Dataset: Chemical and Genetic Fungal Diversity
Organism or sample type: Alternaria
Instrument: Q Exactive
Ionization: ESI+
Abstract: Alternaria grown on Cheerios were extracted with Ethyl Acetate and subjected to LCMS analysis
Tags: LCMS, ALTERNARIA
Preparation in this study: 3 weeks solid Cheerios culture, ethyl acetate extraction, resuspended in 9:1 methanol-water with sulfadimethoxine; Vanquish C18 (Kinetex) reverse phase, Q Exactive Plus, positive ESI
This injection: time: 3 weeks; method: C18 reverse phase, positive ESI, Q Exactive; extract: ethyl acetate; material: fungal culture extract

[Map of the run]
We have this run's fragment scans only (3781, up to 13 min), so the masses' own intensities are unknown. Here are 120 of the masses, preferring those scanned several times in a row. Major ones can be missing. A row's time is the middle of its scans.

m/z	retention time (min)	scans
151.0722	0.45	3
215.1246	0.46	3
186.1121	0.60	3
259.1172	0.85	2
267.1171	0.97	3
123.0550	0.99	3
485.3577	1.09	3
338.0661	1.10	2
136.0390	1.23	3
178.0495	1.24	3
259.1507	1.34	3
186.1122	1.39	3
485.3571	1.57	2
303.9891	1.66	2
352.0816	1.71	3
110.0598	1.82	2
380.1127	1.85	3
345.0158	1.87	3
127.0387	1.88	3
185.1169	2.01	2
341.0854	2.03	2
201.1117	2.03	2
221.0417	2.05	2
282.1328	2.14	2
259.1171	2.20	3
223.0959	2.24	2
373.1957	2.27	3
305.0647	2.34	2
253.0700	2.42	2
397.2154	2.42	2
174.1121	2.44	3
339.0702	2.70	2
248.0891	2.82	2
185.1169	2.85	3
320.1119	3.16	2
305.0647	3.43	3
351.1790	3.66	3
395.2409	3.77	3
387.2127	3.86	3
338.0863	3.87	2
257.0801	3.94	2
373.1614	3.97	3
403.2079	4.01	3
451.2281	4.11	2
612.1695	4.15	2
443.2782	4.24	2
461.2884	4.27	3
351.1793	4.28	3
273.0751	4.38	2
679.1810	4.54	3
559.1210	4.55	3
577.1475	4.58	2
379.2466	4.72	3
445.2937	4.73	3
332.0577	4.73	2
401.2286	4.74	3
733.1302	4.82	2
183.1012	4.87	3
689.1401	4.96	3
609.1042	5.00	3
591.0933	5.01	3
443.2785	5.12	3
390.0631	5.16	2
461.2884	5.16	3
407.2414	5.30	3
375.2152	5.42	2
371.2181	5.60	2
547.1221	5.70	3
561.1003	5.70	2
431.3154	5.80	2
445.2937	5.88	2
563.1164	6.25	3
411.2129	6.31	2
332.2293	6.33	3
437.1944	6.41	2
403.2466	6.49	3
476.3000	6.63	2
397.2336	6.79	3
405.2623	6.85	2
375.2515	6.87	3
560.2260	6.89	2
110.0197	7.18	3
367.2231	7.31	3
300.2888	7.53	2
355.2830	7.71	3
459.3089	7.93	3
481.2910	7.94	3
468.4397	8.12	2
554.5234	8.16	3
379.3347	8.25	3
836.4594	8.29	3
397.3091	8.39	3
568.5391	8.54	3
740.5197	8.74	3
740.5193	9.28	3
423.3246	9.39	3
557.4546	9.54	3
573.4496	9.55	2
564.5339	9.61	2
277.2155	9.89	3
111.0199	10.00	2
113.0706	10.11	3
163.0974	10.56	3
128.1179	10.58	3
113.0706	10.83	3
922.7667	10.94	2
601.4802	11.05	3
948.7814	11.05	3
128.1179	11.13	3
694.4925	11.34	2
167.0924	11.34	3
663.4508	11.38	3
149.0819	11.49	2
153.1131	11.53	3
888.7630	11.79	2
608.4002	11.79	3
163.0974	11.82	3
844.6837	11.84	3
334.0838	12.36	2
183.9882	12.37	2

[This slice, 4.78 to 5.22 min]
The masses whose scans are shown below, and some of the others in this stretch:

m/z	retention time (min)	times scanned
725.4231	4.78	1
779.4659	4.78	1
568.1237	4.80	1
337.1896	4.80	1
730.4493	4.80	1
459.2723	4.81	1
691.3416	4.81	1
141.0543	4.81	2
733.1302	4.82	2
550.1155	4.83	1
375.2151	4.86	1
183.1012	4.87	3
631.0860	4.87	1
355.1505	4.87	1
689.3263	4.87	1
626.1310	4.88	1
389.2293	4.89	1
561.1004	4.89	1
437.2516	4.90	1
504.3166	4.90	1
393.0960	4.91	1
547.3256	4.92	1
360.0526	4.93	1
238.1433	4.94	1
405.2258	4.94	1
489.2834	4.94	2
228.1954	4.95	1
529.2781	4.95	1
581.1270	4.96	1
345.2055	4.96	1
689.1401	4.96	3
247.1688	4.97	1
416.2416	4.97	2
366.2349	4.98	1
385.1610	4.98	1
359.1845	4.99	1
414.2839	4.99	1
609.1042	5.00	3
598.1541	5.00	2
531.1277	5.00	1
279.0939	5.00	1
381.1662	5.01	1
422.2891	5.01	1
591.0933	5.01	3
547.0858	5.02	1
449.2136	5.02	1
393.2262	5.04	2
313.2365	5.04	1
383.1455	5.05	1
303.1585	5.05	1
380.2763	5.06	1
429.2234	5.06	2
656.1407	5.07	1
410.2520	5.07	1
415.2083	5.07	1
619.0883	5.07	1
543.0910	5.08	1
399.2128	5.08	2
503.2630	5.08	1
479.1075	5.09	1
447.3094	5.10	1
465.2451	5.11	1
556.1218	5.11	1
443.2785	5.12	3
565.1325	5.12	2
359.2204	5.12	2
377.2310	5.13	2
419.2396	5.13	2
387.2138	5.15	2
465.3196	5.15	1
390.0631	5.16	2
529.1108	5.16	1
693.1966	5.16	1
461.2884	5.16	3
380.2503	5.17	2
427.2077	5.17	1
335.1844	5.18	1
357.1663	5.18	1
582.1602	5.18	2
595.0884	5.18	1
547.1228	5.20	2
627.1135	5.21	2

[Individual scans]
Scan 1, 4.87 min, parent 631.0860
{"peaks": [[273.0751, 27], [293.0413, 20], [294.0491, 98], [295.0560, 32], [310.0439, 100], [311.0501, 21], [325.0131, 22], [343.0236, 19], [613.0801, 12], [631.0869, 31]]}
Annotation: Likely formula C30H24O12S ([M+Na]+, ion C30H24NaO12S+). Confidence 0.76.

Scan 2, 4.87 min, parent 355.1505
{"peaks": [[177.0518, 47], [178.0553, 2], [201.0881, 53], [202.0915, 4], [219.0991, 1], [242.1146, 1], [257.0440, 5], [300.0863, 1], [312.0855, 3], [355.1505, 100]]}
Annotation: Likely formula C19H24O5 ([M+Na]+, ion C19H24NaO5+). Confidence 0.89.
Peak assignments: m/z 177.0518 C8H10NaO3+ loss of C11H14O2; m/z 201.0881 C11H14NaO2+ loss of C8H10O3; m/z 355.1505 precursor

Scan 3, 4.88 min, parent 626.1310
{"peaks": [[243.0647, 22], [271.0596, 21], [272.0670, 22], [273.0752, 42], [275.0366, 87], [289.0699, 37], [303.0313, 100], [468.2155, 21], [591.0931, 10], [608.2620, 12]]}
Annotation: Appears at about the same time as scan 1, and together they fit one molecule, C30H24O12S, as [M+Na]+ there and [M+NH4]+ here. The ion is then C30H28NO12S+.
Peak assignments: m/z 243.0647 C14H11O4+; m/z 271.0596 C15H11O5+; m/z 272.0670 C15H12O5+•; m/z 273.0752 C15H13O5+; m/z 275.0366 C14H11O4S+; m/z 289.0699 C15H13O6+; m/z 303.0313 C15H11O5S+; m/z 591.0931 C30H23O11S+ loss of H2O + NH3

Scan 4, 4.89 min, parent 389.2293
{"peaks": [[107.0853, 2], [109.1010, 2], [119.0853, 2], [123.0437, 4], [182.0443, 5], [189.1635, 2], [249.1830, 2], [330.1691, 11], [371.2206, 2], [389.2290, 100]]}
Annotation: Likely formula C21H34O5 ([M+Na]+, ion C21H34NaO5+). This scan alone may not settle the call. Confidence 0.82.
Peak assignments: m/z 107.0853 C8H11+; m/z 109.1010 C8H13+; m/z 119.0853 C9H11+; m/z 123.0437 C7H7O2+; m/z 189.1635 C14H21+; m/z 389.2290 precursor

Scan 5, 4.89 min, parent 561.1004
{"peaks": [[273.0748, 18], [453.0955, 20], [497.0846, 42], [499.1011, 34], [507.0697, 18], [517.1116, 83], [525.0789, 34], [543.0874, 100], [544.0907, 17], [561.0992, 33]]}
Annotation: Likely formula C29H20O12 ([M+H]+, ion C29H21O12+). Confidence 0.93.
Peak assignments: m/z 273.0748 C15H13O5+; m/z 453.0955 C27H17O7+ loss of C2H4O5; m/z 497.0846 C28H17O9+ loss of CH2O2 + H2O; m/z 499.1011 C28H19O9+ loss of CH2O3; m/z 507.0697 C29H15O9+ loss of 3 H2O; m/z 517.1116 C28H21O10+ loss of CO2; m/z 525.0789 C29H17O10+ loss of 2 H2O; m/z 561.0992 precursor

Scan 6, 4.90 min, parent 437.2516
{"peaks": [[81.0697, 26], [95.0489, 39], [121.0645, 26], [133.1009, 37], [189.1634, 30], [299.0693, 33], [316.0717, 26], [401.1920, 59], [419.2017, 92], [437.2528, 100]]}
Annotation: Likely formula C24H36O7 ([M+H]+, ion C24H37O7+). This ion alone may not settle the call. Confidence 0.72.
Peak assignments: m/z 81.0697 C6H9+; m/z 95.0489 C6H7O+; m/z 121.0645 C8H9O+; m/z 133.1009 C10H13+; m/z 189.1634 C14H21+; m/z 437.2528 precursor

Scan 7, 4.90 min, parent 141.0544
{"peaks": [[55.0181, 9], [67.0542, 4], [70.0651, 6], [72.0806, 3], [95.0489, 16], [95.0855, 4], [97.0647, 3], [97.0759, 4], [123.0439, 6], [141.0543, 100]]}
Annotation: Mass differences fit H2O to 123.0439, CO2 to 97.0647, CH2O2 to 95.0489, C2H2O3 to 67.0542. Low-mass fragments fit 123.0439 C7H7O2+, 97.0647 C6H9O+, 95.0489 C6H7O+, 67.0542 C5H7+, 55.0181 C3H3O+.

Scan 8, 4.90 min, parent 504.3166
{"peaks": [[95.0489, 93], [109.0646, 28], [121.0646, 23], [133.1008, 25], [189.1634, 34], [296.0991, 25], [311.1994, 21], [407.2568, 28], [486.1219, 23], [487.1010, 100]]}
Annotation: Low-mass fragments fit 133.1008 C10H13+, 121.0646 C8H9O+, 109.0646 C7H9O+, 95.0489 C6H7O+.

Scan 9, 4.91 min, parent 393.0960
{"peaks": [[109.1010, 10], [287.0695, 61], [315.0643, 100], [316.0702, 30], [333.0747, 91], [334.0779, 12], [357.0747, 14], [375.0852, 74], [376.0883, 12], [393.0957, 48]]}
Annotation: Likely formula C22H16O7 ([M+H]+, ion C22H17O7+). Confidence 0.85.
Peak assignments: m/z 287.0695 C19H11O3+ loss of C3H6O4; m/z 315.0643 C20H11O4+ loss of C2H6O3; m/z 333.0747 C20H13O5+ loss of C2H4O2; m/z 357.0747 C22H13O5+ loss of 2 H2O; m/z 375.0852 C22H15O6+ loss of H2O; m/z 393.0957 precursor

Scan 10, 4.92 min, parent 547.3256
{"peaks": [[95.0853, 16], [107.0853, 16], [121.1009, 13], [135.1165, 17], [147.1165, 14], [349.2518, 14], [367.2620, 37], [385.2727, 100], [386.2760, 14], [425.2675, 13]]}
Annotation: Likely formula C31H46O8 ([M+H]+, ion C31H47O8+). Confidence 0.84.
Peak assignments: m/z 95.0853 C7H11+; m/z 107.0853 C8H11+; m/z 135.1165 C10H15+; m/z 147.1165 C11H15+; m/z 349.2518 C25H33O+ loss of C6H14O7; m/z 367.2620 C25H35O2+ loss of C6H12O6; m/z 385.2727 C25H37O3+ loss of C6H10O5; m/z 425.2675 C27H37O4+ loss of C4H10O4

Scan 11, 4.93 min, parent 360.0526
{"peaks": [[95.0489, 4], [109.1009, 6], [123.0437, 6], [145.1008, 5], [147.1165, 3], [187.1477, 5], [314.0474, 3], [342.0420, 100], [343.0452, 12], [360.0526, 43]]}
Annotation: Likely formula C17H13NO6S ([M+H]+, ion C17H14NO6S+). Confidence 0.74.
Peak assignments: m/z 123.0437 C7H7O2+; m/z 342.0420 C17H12NO5S+ loss of H2O; m/z 360.0526 precursor

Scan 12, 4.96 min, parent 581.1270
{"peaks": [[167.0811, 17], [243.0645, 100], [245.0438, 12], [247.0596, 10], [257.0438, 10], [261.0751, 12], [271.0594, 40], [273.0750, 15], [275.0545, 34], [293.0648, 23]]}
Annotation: Best ion formula, uncertain: C29H25O13+. Confidence 0.81.
Peak assignments: m/z 243.0645 C14H11O4+; m/z 245.0438 C13H9O5+; m/z 247.0596 C13H11O5+; m/z 257.0438 C14H9O5+; m/z 261.0751 C14H13O5+; m/z 271.0594 C15H11O5+; m/z 273.0750 C15H13O5+; m/z 275.0545 C14H11O6+; m/z 293.0648 C14H13O7+

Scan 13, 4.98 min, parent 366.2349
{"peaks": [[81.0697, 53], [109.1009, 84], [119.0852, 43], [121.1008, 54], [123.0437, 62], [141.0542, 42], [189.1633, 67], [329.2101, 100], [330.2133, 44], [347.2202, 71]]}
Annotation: Likely formula C21H32O5 ([M+H]+, ion C21H33O5+). What was isolated is the M+1 isotope of that ion. Confidence 0.81.

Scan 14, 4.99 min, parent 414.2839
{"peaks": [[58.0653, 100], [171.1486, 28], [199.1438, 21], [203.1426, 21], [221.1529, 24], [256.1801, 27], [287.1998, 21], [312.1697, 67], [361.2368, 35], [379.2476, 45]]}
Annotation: Best ion formula, uncertain: C22H40NO6+. Confidence 0.76.
Peak assignments: m/z 203.1426 C14H19O+; m/z 221.1529 C14H21O2+ loss of C8H19NO4; m/z 287.1998 C19H27O2+; m/z 361.2368 C22H33O4+ loss of 2 H2O + NH3; m/z 379.2476 C22H35O5+ loss of H2O + NH3

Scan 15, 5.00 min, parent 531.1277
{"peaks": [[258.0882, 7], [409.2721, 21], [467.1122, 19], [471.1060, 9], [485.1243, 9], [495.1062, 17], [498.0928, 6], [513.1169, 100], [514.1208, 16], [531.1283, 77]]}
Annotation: Likely formula C29H22O10 ([M+H]+, ion C29H23O10+). Confidence 0.97.
Peak assignments: m/z 467.1122 C28H19O7+ loss of CH2O2 + H2O; m/z 471.1060 C27H19O8+ loss of C2H4O2; m/z 495.1062 C29H19O8+ loss of 2 H2O; m/z 513.1169 C29H21O9+ loss of H2O; m/z 531.1283 precursor

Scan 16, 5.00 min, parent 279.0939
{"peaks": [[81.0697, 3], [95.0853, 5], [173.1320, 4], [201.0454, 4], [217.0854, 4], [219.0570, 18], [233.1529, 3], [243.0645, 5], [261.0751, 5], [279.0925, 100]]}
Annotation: Low-mass fragments fit 95.0853 C7H11+, 81.0697 C6H9+.

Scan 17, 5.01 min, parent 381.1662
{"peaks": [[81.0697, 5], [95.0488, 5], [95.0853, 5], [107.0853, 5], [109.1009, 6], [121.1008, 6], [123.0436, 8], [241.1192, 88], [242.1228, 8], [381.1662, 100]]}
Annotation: Likely formula C21H26O5 ([M+Na]+, ion C21H26NaO5+). Confidence 0.80.
Peak assignments: m/z 81.0697 C6H9+; m/z 95.0488 C6H7O+; m/z 95.0853 C7H11+; m/z 107.0853 C8H11+; m/z 109.1009 C8H13+; m/z 123.0436 C7H7O2+; m/z 241.1192 C14H18NaO2+ loss of C7H8O3; m/z 381.1662 precursor

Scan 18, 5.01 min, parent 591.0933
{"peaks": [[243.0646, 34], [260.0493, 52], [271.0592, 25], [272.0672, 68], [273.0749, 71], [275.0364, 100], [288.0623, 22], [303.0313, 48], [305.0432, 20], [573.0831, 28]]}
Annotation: Best ion formula, uncertain: C30H23O11S+. Confidence 0.77.
Peak assignments: m/z 243.0646 C14H11O4+; m/z 260.0493 C14H12O3S+•; m/z 271.0592 C15H11O5+; m/z 272.0672 C15H12O5+•; m/z 273.0749 C15H13O5+; m/z 275.0364 C14H11O4S+; m/z 288.0623 C15H12O6+•; m/z 303.0313 C15H11O5S+; m/z 573.0831 C30H21O10S+ loss of H2O

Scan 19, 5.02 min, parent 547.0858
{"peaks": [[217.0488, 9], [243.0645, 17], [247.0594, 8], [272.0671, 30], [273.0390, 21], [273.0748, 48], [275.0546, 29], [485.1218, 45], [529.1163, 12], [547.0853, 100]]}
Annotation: Likely formula C28H18O12 ([M+H]+, ion C28H19O12+). Confidence 0.91.
Peak assignments: m/z 217.0488 C12H9O4+; m/z 243.0645 C14H11O4+; m/z 247.0594 C13H11O5+; m/z 272.0671 C15H12O5+•; m/z 273.0390 C14H9O6+; m/z 275.0546 C14H11O6+; m/z 547.0853 precursor
Structure candidates for C28H18O12 [M+H]+, most likely first: Verrulactone B, COc1cc(O)c2c(=O)oc3c(-c4c(O)c(O)cc5oc(=O)c6c(O)cc(OC)cc6c45)c(O)c(O)cc3c2c1 (0.14); Ustilaginoidin C, O=c1cc(CO)oc2cc3c(-c4c(O)cc(O)c5c(O)c6c(=O)cc(CO)oc6cc45)c(O)cc(O)c3c(O)c12 (0.05); something else (0.81)

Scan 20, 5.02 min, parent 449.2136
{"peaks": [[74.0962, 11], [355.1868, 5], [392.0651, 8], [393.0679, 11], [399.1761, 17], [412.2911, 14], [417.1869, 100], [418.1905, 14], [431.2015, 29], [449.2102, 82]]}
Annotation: Mass differences fit CH4O to 417.1869. Low-mass fragments fit 74.0962 C4H12N+.

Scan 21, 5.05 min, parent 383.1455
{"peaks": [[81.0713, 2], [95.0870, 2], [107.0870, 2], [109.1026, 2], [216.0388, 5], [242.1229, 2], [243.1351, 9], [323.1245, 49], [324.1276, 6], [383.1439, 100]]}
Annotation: Likely formula C20H24O6 ([M+Na]+, ion C20H24NaO6+). This scan alone may not settle the call. Confidence 0.90.
Peak assignments: m/z 243.1351 C14H20NaO2+ loss of C6H4O4; m/z 323.1245 C18H20NaO4+ loss of C2H4O2; m/z 383.1439 precursor

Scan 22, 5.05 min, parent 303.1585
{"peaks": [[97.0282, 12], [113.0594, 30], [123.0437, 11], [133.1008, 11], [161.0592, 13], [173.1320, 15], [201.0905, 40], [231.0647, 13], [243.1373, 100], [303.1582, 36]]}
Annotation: Composition C18H23O4+; not identified further. Confidence 0.97.
Peak assignments: m/z 97.0282 C5H5O2+; m/z 113.0594 C6H9O2+ loss of C12H14O2; m/z 123.0437 C7H7O2+ loss of C11H16O2; m/z 133.1008 C10H13+ loss of C8H10O4; m/z 161.0592 C10H9O2+ loss of C8H14O2; m/z 173.1320 C13H17+ loss of C5H6O4; m/z 201.0905 C13H13O2+ loss of C5H10O2; m/z 231.0647 C13H11O4+ loss of C5H12; m/z 243.1373 C16H19O2+ loss of C2H4O2; m/z 303.1582 precursor

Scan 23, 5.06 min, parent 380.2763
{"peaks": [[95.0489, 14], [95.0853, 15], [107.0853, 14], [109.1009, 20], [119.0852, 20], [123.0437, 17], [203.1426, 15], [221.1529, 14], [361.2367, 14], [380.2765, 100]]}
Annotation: Low-mass fragments fit 123.0437 C7H7O2+, 119.0852 C9H11+, 109.1009 C8H13+, 107.0853 C8H11+, 95.0853 C7H11+, 95.0489 C6H7O+.

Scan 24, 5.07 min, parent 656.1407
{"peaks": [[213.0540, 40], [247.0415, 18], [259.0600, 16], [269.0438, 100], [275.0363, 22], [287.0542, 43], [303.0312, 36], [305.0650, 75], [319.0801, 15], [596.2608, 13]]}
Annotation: Likely formula C31H26O13S ([M+NH4]+, ion C31H30NO13S+). Confidence 0.76.
Peak assignments: m/z 213.0540 C13H9O3+; m/z 247.0415 C13H11O3S+; m/z 259.0600 C14H11O5+; m/z 269.0438 C15H9O5+; m/z 275.0363 C14H11O4S+; m/z 287.0542 C15H11O6+; m/z 303.0312 C15H11O5S+; m/z 305.0650 C15H13O7+; m/z 319.0801 C16H15O7+

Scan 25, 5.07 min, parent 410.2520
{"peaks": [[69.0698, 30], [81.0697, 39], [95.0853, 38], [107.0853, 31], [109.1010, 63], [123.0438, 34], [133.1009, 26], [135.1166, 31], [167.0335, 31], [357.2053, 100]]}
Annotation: Likely formula C22H32O6 ([M+NH4]+, ion C22H36NO6+). Confidence 0.97. Class: Prenol lipids.
Peak assignments: m/z 69.0698 C5H9+; m/z 81.0697 C6H9+; m/z 95.0853 C7H11+; m/z 107.0853 C8H11+; m/z 109.1010 C8H13+; m/z 123.0438 C7H7O2+; m/z 133.1009 C10H13+; m/z 135.1166 C10H15+; m/z 167.0335 C8H7O4+; m/z 357.2053 C22H29O4+ loss of 2 H2O + NH3

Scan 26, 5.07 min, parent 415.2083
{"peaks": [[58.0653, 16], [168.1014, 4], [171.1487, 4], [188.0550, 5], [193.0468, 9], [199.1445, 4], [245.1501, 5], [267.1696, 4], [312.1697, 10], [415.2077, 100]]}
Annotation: Appears at about the same time as scan 25, and together they fit one molecule, C22H32O6, as [M+NH4]+ there and [M+Na]+ here. The ion is then C22H32NaO6+.
Peak assignments: m/z 193.0468 C8H10NaO4+; m/z 245.1501 C14H22NaO2+ loss of C8H10O4; m/z 312.1697 C18H25NaO3+•; m/z 415.2077 precursor

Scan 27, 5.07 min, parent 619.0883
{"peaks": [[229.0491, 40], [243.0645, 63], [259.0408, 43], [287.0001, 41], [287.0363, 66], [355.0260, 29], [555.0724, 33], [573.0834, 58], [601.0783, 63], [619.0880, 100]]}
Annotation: Mass differences fit H2O to 601.0783, CH2O2 to 573.0834, CH2O2 + H2O to 555.0724.

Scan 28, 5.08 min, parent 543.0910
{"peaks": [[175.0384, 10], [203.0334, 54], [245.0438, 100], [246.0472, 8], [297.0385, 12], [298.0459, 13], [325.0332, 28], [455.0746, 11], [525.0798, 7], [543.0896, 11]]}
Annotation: Likely formula C29H18O11 ([M+H]+, ion C29H19O11+). Confidence 0.89.
Peak assignments: m/z 175.0384 C10H7O3+; m/z 203.0334 C11H7O4+; m/z 245.0438 C13H9O5+; m/z 297.0385 C16H9O6+; m/z 298.0459 C16H10O6+•; m/z 325.0332 C17H9O7+; m/z 455.0746 C26H15O8+ loss of C3H4O3; m/z 525.0798 C29H17O10+ loss of H2O; m/z 543.0896 precursor

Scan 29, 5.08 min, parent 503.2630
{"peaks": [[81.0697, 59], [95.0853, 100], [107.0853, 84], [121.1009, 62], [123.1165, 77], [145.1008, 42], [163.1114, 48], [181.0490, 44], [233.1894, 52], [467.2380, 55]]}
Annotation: Best ion formula, uncertain: C28H39O8+. Confidence 0.81.
Peak assignments: m/z 81.0697 C6H9+; m/z 95.0853 C7H11+; m/z 107.0853 C8H11+; m/z 123.1165 C9H15+; m/z 145.1008 C11H13+; m/z 163.1114 C11H15O+; m/z 181.0490 C9H9O4+; m/z 233.1894 C16H25O+

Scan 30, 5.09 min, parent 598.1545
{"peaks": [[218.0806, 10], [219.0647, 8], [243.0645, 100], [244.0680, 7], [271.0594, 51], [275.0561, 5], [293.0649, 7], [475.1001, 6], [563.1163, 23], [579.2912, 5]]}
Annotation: Likely formula C29H24O13 ([M+NH4]+, ion C29H28NO13+). Confidence 0.94.
Peak assignments: m/z 218.0806 C12H12NO3+; m/z 219.0647 C12H11O4+; m/z 243.0645 C14H11O4+; m/z 271.0594 C15H11O5+; m/z 293.0649 C14H13O7+; m/z 475.1001 C26H19O9+ loss of C3H9NO4; m/z 563.1163 C29H23O12+ loss of H2O + NH3

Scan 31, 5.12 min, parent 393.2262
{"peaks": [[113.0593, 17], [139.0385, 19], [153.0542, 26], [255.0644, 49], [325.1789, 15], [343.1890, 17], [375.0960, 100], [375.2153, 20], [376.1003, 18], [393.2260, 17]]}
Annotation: Likely formula C22H32O6 ([M+H]+, ion C22H33O6+). Confidence 0.93. Class: Prenol lipids.
Peak assignments: m/z 113.0593 C6H9O2+; m/z 139.0385 C7H7O3+; m/z 153.0542 C8H9O3+; m/z 325.1789 C21H25O3+; m/z 343.1890 C21H27O4+; m/z 375.2153 C22H31O5+ loss of H2O; m/z 393.2260 precursor

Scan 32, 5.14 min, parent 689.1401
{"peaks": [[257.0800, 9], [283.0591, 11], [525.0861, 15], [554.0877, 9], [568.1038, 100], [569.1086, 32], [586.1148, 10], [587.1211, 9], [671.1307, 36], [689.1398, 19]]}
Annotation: Best ion formula, uncertain: C34H29N2O12S+. Confidence 0.56.
Peak assignments: m/z 525.0861 C29H19NO7S+•; m/z 554.0877 C30H20NO8S+ loss of C4H9NO4; m/z 568.1038 C31H22NO8S+ loss of C3H7NO4; m/z 586.1148 C31H24NO9S+ loss of C3H5NO3; m/z 671.1307 C34H27N2O11S+ loss of H2O; m/z 689.1398 precursor

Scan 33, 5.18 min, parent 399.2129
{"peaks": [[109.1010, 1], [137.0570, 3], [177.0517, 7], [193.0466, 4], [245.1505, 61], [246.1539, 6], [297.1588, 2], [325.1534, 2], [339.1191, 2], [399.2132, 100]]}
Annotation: Likely formula C22H32O5 ([M+Na]+, ion C22H32NaO5+). Confidence 0.96. Class: Prenol lipids.
Peak assignments: m/z 137.0570 C6H10NaO2+; m/z 177.0517 C8H10NaO3+; m/z 193.0466 C8H10NaO4+; m/z 245.1505 C14H22NaO2+ loss of C8H10O3; m/z 399.2132 precursor

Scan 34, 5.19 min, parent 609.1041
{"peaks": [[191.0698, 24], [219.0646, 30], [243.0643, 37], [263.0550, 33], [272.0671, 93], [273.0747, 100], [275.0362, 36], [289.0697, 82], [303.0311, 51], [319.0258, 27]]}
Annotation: Likely formula C30H24O12S ([M+H]+, ion C30H25O12S+). Confidence 0.73.
Peak assignments: m/z 191.0698 C11H11O3+; m/z 219.0646 C12H11O4+; m/z 243.0643 C14H11O4+; m/z 263.0550 C13H11O6+; m/z 272.0671 C15H12O5+•; m/z 273.0747 C15H13O5+; m/z 275.0362 C14H11O4S+; m/z 289.0697 C15H13O6+; m/z 303.0311 C15H11O5S+; m/z 319.0258 C15H11O6S+

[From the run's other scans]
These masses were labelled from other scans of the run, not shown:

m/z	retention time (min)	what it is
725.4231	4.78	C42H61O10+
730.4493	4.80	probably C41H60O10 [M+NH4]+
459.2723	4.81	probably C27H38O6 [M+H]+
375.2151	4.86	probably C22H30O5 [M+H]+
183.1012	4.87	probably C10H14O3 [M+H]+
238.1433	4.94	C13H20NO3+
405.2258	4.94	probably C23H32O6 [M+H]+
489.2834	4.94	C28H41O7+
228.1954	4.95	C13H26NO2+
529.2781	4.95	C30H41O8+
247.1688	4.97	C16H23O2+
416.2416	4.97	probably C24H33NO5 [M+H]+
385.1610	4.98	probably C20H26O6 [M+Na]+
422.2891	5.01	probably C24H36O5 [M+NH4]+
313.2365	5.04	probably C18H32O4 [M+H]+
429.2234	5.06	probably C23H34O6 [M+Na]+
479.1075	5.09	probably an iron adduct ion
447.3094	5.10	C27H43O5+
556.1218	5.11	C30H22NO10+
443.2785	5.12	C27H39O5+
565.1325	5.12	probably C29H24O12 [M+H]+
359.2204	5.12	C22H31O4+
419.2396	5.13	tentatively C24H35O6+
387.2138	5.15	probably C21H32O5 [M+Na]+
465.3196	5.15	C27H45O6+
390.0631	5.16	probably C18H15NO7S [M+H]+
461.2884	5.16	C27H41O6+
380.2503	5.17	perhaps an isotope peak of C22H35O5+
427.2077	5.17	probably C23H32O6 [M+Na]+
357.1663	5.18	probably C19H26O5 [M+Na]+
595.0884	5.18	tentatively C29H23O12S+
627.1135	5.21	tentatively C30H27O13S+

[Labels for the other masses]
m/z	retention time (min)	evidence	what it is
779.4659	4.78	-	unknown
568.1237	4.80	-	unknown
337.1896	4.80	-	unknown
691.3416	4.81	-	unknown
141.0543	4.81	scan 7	unknown
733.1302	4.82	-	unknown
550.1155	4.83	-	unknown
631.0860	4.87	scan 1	probably C30H24O12S [M+Na]+
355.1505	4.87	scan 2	probably C19H24O5 [M+Na]+
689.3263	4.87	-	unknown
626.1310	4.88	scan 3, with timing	probably [M+NH4]+ of the molecule that gives 631.0860 (C30H24O12S)
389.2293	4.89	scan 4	probably C21H34O5 [M+Na]+
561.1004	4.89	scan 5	probably C29H20O12 [M+H]+
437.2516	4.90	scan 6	probably C24H36O7 [M+H]+
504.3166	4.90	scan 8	unknown
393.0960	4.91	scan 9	probably C22H16O7 [M+H]+
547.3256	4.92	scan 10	probably C31H46O8 [M+H]+
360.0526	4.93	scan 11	probably C17H13NO6S [M+H]+
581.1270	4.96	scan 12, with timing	probably [M+H]+ of the molecule that gives 598.1541 (C29H24O13)
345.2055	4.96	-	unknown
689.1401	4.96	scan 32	tentatively C34H29N2O12S+
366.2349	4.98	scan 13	perhaps an isotope peak of C21H33O5+
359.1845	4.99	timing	probably [M+H]+ of the molecule that gives 381.1662 (C21H26O5)
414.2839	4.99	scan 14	tentatively C22H40NO6+
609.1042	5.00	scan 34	probably C30H24O12S [M+H]+
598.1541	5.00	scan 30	probably C29H24O13 [M+NH4]+
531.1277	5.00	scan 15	probably C29H22O10 [M+H]+
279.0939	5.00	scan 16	unknown
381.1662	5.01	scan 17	probably C21H26O5 [M+Na]+
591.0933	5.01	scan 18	tentatively C30H23O11S+
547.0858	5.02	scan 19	probably C28H18O12 [M+H]+
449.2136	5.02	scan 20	unknown
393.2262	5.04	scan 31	probably C22H32O6 [M+H]+
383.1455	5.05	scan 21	probably C20H24O6 [M+Na]+
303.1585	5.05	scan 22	C18H23O4+
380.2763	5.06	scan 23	unknown
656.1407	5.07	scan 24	probably C31H26O13S [M+NH4]+
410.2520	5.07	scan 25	probably C22H32O6 [M+NH4]+
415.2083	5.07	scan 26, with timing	probably [M+Na]+ of the molecule that gives 393.2262 (C22H32O6)
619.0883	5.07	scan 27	unknown
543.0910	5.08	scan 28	probably C29H18O11 [M+H]+
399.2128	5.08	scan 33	probably C22H32O5 [M+Na]+
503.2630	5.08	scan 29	tentatively C28H39O8+
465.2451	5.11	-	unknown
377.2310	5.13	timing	probably [M+H]+ of the molecule that gives 399.2128 (C22H32O5)
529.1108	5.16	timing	probably [M+H-2H2O]+ of the molecule that gives 565.1325 (C29H24O12)
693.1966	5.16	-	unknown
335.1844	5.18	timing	probably [M+H]+ of the molecule that gives 357.1663 (C19H26O5)
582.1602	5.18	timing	probably [M+NH4]+ of the molecule that gives 565.1325 (C29H24O12)
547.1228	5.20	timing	probably [M+H-H2O]+ of the molecule that gives 565.1325 (C29H24O12)

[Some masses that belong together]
- At 4.87 min, 2 masses probably come from one molecule, C30H24O12S: 631.0860 [M+Na]+ and 626.1310 [M+NH4]+.
- At 5.00 min, 2 masses probably come from one molecule, C29H24O13: 598.1541 [M+NH4]+ and 581.1270 [M+H]+.
- At 5.01 min, 2 masses probably come from one molecule, C21H26O5: 381.1662 [M+Na]+ and 359.1845 [M+H]+.
- At 5.04 min, 2 masses probably come from one molecule, C22H32O6: 393.2262 [M+H]+ and 415.2083 [M+Na]+.
- At 5.08 min, 2 masses probably come from one molecule, C22H32O5: 399.2128 [M+Na]+ and 377.2310 [M+H]+.
- At 5.12 min, 4 masses probably come from one molecule, C29H24O12: 565.1325 [M+H]+, 582.1602 [M+NH4]+, 547.1228 [M+H-H2O]+ and 529.1108 [M+H-2H2O]+.
- At 5.18 min, 2 masses probably come from one molecule, C19H26O5: 357.1663 [M+Na]+ and 335.1844 [M+H]+.